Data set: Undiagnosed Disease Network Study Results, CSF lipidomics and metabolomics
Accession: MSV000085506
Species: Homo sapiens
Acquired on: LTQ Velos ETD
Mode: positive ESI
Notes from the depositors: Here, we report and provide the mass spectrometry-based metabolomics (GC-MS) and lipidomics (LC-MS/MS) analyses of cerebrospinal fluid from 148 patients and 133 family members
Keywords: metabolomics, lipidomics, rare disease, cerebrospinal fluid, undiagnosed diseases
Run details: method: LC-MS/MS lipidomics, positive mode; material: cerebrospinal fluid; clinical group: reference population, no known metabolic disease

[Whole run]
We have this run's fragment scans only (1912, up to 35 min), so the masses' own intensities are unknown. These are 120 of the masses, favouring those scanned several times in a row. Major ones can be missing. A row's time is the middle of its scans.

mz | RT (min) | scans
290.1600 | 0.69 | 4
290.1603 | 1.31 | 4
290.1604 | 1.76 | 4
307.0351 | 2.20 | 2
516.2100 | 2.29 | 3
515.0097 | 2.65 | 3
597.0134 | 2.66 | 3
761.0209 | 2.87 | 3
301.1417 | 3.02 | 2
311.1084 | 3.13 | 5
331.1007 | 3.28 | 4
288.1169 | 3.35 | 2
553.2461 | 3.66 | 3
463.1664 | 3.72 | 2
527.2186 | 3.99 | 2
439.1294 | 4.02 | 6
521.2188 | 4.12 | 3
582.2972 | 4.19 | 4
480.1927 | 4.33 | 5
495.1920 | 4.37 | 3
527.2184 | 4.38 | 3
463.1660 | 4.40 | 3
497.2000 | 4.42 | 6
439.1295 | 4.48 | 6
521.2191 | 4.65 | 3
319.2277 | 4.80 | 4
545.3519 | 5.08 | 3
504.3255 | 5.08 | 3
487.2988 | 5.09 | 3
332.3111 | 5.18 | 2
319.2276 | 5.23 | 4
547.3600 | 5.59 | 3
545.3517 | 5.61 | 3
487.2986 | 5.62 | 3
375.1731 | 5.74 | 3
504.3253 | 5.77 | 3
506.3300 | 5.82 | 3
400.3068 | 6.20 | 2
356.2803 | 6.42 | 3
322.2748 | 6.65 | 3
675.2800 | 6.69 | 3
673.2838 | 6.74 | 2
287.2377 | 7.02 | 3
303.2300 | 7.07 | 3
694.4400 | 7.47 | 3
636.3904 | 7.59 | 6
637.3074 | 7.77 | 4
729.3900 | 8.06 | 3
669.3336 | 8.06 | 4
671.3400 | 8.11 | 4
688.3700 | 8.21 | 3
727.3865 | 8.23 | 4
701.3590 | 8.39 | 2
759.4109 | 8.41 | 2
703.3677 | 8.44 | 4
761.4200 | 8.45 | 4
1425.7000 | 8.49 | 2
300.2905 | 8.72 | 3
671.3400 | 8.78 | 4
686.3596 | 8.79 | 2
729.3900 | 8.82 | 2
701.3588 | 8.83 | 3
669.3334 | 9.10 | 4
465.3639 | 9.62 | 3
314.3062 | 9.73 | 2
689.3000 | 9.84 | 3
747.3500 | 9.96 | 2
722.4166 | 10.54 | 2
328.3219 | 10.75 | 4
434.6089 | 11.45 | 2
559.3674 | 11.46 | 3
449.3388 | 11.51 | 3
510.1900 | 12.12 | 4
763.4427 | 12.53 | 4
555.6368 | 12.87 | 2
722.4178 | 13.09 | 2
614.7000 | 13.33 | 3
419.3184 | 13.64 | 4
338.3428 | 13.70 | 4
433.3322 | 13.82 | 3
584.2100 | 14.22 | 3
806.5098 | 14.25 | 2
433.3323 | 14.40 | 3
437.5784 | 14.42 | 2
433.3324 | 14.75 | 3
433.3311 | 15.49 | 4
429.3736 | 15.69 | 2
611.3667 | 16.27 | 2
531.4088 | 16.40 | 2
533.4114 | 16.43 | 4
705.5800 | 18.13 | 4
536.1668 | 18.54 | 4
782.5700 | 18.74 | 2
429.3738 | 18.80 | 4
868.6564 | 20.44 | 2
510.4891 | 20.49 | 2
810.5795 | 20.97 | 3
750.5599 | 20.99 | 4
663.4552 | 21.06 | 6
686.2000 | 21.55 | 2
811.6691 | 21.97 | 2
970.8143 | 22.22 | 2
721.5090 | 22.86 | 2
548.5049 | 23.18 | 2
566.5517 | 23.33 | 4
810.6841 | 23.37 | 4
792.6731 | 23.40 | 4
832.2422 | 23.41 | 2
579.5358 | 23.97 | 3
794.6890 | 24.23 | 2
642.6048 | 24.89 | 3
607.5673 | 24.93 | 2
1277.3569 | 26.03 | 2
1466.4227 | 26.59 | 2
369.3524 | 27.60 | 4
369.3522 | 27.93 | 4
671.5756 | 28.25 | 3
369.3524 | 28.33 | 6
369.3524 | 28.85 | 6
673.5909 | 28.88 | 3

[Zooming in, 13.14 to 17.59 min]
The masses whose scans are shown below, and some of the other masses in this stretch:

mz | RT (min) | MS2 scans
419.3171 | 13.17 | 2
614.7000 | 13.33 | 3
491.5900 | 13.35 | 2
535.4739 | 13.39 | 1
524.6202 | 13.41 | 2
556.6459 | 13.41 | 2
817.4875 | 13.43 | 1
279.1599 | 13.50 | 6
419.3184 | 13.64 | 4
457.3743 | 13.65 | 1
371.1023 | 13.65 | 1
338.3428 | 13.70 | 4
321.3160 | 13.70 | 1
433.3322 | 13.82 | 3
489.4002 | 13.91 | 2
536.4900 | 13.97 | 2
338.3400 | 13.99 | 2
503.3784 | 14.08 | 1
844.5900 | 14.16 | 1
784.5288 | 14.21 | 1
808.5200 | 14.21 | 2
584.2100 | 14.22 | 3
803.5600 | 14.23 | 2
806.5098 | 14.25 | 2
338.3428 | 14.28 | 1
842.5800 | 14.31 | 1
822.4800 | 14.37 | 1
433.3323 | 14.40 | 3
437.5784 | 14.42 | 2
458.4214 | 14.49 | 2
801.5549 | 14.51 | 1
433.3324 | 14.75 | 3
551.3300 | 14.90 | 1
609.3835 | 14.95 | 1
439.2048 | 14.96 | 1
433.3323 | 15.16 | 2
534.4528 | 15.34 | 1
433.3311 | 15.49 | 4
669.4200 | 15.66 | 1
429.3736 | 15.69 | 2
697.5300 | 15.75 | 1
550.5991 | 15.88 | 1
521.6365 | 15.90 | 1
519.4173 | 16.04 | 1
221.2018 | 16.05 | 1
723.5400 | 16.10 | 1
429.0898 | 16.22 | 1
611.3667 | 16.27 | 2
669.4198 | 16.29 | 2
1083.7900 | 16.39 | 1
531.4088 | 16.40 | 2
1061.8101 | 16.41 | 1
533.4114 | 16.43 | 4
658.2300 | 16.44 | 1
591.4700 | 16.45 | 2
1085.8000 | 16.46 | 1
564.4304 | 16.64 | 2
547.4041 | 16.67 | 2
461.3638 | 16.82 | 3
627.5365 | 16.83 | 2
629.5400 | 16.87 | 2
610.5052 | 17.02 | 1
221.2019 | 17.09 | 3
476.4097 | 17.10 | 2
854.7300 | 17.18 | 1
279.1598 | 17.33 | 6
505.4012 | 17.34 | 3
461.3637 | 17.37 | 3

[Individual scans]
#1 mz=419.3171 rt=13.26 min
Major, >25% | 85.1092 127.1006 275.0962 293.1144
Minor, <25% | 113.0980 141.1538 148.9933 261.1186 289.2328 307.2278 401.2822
Best ion formula, uncertain: C26H43O4+. A better scan would help confirm this. Much of the strong signal is not assigned to this ion.

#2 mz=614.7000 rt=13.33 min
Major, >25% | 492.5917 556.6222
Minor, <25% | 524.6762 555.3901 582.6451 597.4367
Likely inorganic or metal-containing ion. Confidence 0.65.

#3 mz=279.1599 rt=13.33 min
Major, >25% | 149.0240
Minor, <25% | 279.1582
Tentatively Dibutyl phthalate, CCCCOC(=O)c1ccccc1C(=O)OCCCC or a related isomer (C16H22O4, [M+H]+). Confidence 0.51.
Annotated peaks: 279.1582 C16H23O4+ (precursor) | 149.0240 C8H5O3+

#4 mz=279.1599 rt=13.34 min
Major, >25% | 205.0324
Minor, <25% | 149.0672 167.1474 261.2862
The ion is C16H23O4+. A better scan would help confirm this. Much of the strong signal is not assigned to this ion.

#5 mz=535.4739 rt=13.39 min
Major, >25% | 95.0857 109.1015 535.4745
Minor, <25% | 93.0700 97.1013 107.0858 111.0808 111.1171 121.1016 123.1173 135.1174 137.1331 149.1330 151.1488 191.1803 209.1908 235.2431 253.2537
The ion is C34H63O4+. Confidence 0.95.
Annotated peaks: 535.4745 C34H63O4+ (precursor) | 253.2537 C17H33O+ | 235.2431 C17H31+ | 209.1908 C14H25O+ | 191.1803 C14H23+ | 151.1488 C11H19+ | 149.1330 C11H17+ | 137.1331 C10H17+ | 135.1174 C10H15+ | 123.1173 C9H15+ | 121.1016 C9H13+ | 111.1171 C8H15+ | 111.0808 C7H11O+ | 109.1015 C8H13+ | 107.0858 C8H11+ | 97.1013 C7H13+ | 95.0857 C7H11+ | 93.0700 C7H9+

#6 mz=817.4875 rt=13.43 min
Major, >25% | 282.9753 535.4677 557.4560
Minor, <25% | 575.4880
The ion is C40H75NaO13P+. A better scan would help confirm this.

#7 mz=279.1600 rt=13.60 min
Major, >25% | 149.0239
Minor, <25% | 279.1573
Tentatively Dibutyl phthalate, CCCCOC(=O)c1ccccc1C(=O)OCCCC or a related isomer (C16H22O4, [M+H]+). Confidence 0.51. Likely class: Benzene and substituted derivatives.
Annotated peaks: 279.1573 C16H23O4+ (precursor) | 149.0239 C8H5O3+

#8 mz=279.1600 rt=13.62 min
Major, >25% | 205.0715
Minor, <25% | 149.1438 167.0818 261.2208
The ion is C16H23O4+. A better scan would help confirm this. Much of the strong signal is not assigned to this ion.

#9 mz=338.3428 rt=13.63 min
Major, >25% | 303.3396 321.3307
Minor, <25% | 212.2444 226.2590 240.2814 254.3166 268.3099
The ion is C22H44NO+. A better scan would help confirm this. Much of the strong signal is not assigned to this ion.

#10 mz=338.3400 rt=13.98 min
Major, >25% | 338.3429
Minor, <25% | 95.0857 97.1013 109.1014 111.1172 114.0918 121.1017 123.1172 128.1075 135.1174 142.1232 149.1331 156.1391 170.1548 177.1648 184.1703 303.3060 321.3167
A weak lead: FA 22:1 amide, C22H43NO, [M+H]+. Confidence 0.59.
Annotated peaks: 338.3429 C22H44NO+ (precursor) | 321.3167 C22H41O+ | 303.3060 C22H39+ | 184.1703 C11H22NO+ | 177.1648 C13H21+ | 170.1548 C10H20NO+ | 156.1391 C9H18NO+ | 149.1331 C11H17+ | 142.1232 C8H16NO+ | 135.1174 C10H15+ | 128.1075 C7H14NO+ | 123.1172 C9H15+ | 121.1017 C9H13+ | 114.0918 C6H12NO+ | 111.1172 C8H15+ | 109.1014 C8H13+ | 97.1013 C7H13+ | 95.0857 C7H11+

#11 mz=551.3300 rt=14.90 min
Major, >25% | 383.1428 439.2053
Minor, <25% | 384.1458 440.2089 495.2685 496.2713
Ion C34H48O4P+, likely [M+H]+ of C34H47O4P; structure open. Confidence 0.96.
Annotated peaks: 495.2685 C30H40O4P+ | 439.2053 C26H32O4P+ | 383.1428 C22H24O4P+
Candidates for C34H47O4P [M+H]+, with the chance of each: bis(2,4-ditert-butylphenyl) phenyl phosphate, CC(C)(C)c1ccc(OP(=O)(Oc2ccccc2)Oc2ccc(C(C)(C)C)cc2C(C)(C)C)c(C(C)(C)C)c1 (21%) | CC(C)(C)c1ccc(OP(=O)(Oc2ccc(C(C)(C)C)cc2)Oc2ccc(C(C)(C)C)cc2C(C)(C)C)cc1 (in silico) (3%) | not listed (76%)

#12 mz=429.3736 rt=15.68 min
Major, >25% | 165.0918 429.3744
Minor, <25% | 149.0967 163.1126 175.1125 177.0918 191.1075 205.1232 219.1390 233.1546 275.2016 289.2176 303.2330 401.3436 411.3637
The ion is C29H49O2+. Confidence 0.98.
Annotated peaks: 429.3744 C29H49O2+ (precursor) | 411.3637 C29H47O+ | 401.3436 C27H45O2+ | 303.2330 C20H31O2+ | 289.2176 C19H29O2+ | 275.2016 C18H27O2+ | 233.1546 C15H21O2+ | 219.1390 C14H19O2+ | 205.1232 C13H17O2+ | 191.1075 C12H15O2+ | 177.0918 C11H13O2+ | 175.1125 C12H15O+ | 165.0918 C10H13O2+ | 163.1126 C11H15O+ | 149.0967 C10H13O+

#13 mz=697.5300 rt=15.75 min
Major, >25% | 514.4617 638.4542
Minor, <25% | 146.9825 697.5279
Lipid SM 32:1;O2 (C37H75N2O6P, [M+Na]+); chains and positions are not fixed. Confidence 0.97.
Annotated peaks: 697.5279 C37H75N2NaO6P+ (precursor) | 638.4542 C34H66NNaO6P+ | 146.9825 C2H5NaO4P+

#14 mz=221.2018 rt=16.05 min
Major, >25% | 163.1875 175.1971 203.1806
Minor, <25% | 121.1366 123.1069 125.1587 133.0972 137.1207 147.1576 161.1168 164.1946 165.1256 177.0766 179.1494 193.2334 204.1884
Losses from the precursor: CH2O2 to 175.1971.

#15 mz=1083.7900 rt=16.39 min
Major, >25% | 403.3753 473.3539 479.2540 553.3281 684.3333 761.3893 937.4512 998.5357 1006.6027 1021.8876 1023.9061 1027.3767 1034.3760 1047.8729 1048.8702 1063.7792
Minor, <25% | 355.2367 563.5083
Best ion formula, uncertain: C60H116NaO10S2+. This ion alone may not settle the call. Much of the strong signal is not assigned to this ion.

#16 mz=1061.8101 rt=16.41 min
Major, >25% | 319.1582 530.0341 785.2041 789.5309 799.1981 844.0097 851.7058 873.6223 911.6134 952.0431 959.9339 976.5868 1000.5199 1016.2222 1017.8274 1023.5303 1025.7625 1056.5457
Best ion formula, uncertain: C60H117O10S2+. This ion alone may not settle the call.

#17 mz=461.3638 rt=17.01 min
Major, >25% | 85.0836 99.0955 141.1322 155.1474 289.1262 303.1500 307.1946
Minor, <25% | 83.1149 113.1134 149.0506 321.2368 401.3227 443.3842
Best ion formula, uncertain: C29H49O4+. A better scan would help confirm this. Much of the strong signal is not assigned to this ion.

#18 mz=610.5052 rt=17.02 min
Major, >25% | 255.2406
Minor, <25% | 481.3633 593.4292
Best ion formula, uncertain: C36H68NO6+. Much of the strong signal is not assigned to this ion.

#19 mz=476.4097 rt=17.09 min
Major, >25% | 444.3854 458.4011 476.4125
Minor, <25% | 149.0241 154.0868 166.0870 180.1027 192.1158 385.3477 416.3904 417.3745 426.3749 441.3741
Best ion formula, uncertain: C30H54NO3+. Confidence 0.63.
Annotated peaks: 476.4125 C30H54NO3+ (precursor) | 458.4011 C30H52NO2+ | 444.3854 C29H50NO2+ | 441.3741 C30H49O2+ | 426.3749 C29H48NO+ | 417.3745 C28H49O2+ | 416.3904 C28H50NO+ | 385.3477 C27H45O+ | 192.1158 C12H16O2+• | 180.1027 C10H14NO2+ | 166.0870 C9H12NO2+ | 154.0868 C8H12NO2+ | 149.0241 C8H5O3+

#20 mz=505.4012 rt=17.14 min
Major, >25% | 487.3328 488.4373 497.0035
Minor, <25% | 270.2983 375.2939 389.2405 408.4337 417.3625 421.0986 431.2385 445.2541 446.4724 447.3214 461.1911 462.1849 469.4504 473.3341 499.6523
Best ion formula, uncertain: C30H53N2O4+. A better scan would help confirm this.

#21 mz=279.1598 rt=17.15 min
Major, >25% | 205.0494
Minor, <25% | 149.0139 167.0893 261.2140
The ion is C16H23O4+. A better scan would help confirm this. Much of the strong signal is not assigned to this ion.

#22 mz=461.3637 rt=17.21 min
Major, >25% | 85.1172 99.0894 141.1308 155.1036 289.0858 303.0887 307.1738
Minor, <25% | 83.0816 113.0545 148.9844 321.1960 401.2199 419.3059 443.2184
Best ion formula, uncertain: C29H49O4+. A better scan would help confirm this. Much of the strong signal is not assigned to this ion.

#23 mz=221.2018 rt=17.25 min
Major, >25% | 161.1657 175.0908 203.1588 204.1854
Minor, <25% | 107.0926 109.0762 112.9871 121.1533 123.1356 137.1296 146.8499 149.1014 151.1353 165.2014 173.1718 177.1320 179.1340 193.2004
By mass alone: 109.0762 C6H9N2+.

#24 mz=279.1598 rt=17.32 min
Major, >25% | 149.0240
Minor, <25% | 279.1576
Tentatively Dibutyl phthalate, CCCCOC(=O)c1ccccc1C(=O)OCCCC or a related isomer (C16H22O4, [M+H]+). Confidence 0.52. Likely class: Benzene and substituted derivatives.
Annotated peaks: 279.1576 C16H23O4+ (precursor) | 149.0240 C8H5O3+

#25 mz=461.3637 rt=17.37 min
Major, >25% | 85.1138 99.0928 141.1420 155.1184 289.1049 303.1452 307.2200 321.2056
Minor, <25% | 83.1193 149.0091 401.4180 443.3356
The ion is C29H49O4+. A better scan would help confirm this. Much of the strong signal is not assigned to this ion.

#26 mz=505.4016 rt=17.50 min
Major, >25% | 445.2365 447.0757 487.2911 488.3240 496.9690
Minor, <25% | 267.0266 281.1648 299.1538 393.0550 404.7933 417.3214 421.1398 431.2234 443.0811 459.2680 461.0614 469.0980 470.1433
Best ion formula, uncertain: C30H53N2O4+. A better scan would help confirm this.

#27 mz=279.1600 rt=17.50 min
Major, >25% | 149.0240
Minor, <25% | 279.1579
Tentatively Dibutyl phthalate, CCCCOC(=O)c1ccccc1C(=O)OCCCC or a related isomer (C16H22O4, [M+H]+). Confidence 0.51. Likely class: Benzene and substituted derivatives.
Annotated peaks: 279.1579 C16H23O4+ (precursor) | 149.0240 C8H5O3+

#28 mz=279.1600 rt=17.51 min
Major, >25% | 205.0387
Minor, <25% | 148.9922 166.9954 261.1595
The ion is C16H23O4+. A better scan would help confirm this. Much of the strong signal is not assigned to this ion.

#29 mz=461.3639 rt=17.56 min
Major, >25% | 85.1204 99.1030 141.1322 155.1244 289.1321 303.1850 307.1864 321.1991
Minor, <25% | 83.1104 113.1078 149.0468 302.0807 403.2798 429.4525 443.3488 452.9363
The ion is C29H49O4+. A better scan would help confirm this. Much of the strong signal is not assigned to this ion.

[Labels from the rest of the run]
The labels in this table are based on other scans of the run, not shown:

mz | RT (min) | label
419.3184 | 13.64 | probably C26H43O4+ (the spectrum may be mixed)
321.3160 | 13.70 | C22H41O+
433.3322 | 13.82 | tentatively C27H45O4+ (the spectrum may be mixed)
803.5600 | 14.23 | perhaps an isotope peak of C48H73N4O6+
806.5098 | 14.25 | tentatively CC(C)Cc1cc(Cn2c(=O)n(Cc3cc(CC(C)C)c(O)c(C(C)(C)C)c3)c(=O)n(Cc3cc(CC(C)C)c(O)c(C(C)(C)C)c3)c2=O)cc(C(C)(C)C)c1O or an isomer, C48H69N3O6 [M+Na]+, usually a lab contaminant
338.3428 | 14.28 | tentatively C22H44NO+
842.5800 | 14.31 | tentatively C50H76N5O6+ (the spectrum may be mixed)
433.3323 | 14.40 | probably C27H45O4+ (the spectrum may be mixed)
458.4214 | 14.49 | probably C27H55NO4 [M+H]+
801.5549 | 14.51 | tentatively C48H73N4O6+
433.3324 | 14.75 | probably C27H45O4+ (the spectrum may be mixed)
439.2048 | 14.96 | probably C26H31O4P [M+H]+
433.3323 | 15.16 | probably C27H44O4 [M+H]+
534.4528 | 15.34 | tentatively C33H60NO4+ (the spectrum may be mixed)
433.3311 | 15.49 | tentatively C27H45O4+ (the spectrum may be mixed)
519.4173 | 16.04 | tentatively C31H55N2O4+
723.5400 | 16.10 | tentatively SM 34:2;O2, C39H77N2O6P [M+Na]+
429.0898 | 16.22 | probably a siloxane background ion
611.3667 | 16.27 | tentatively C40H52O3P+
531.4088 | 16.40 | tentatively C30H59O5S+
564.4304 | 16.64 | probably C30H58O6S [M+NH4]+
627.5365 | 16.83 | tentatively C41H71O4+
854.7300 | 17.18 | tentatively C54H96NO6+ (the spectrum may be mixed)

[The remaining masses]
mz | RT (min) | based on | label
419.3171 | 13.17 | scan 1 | tentatively C26H43O4+ (the spectrum may be mixed)
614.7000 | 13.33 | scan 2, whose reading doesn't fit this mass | unknown
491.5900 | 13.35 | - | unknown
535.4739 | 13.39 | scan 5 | C34H63O4+
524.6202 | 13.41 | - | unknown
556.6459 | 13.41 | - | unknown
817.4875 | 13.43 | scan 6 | probably C40H75NaO13P+
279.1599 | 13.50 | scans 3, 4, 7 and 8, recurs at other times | tentatively Dibutyl phthalate or an isomer, C16H22O4 [M+H]+, usually a lab contaminant (perhaps background, or a peak's tail)
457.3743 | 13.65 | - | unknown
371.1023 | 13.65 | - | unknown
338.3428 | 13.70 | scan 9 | probably C22H44NO+ (the spectrum may be mixed)
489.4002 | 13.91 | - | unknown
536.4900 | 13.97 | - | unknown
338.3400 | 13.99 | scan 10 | tentatively FA 22:1 amide, C22H43NO [M+H]+, usually a lab contaminant
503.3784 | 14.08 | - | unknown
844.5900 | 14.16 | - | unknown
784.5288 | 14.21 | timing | probably [M+H]+ of the molecule that gives 806.5098 (C48H69N3O6), usually a lab contaminant
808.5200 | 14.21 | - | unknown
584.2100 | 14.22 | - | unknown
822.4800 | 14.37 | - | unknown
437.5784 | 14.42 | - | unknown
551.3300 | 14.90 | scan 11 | probably C34H47O4P [M+H]+
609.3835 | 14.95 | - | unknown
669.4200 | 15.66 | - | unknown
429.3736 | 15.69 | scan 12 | C29H49O2+
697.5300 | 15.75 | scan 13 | SM 32:1;O2, C37H75N2O6P [M+Na]+
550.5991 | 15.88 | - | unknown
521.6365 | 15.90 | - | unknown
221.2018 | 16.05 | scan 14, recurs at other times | unknown (perhaps background, or a peak's tail)
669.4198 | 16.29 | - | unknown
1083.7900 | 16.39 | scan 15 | tentatively C60H116NaO10S2+ (the spectrum may be mixed)
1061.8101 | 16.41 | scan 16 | tentatively C60H117O10S2+
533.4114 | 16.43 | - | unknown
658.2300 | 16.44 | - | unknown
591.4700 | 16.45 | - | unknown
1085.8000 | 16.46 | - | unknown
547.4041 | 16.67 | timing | probably [M+H]+ of the molecule that gives 564.4304 (C30H58O6S)
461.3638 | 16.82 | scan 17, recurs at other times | tentatively C29H49O4+ (the spectrum may be mixed) (perhaps background, or a peak's tail)
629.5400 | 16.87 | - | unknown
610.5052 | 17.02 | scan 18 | tentatively C36H68NO6+ (the spectrum may be mixed)
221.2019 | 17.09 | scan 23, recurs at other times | unknown (perhaps background, or a peak's tail)
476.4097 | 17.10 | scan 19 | tentatively C30H54NO3+
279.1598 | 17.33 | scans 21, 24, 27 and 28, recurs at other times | tentatively Dibutyl phthalate or an isomer, C16H22O4 [M+H]+, usually a lab contaminant (perhaps background, or a peak's tail)
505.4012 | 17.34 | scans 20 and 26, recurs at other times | tentatively C30H53N2O4+ (perhaps background, or a peak's tail)
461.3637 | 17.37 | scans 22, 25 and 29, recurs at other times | tentatively C29H49O4+ (the spectrum may be mixed) (perhaps background, or a peak's tail)

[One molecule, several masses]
- At 14.25 min, 2 masses probably come from one molecule, tentatively CC(C)Cc1cc(Cn2c(=O)n(Cc3cc(CC(C)C)c(O)c(C(C)(C)C)c3)c(=O)n(Cc3cc(CC(C)C)c(O)c(C(C)(C)C)c3)c2=O)cc(C(C)(C)C)c1O or an isomer (C48H69N3O6), usually a lab contaminant: 806.5098 [M+Na]+ and 784.5288 [M+H]+.
- At 16.64 min, 2 masses probably come from one molecule, C30H58O6S: 564.4304 [M+NH4]+ and 547.4041 [M+H]+.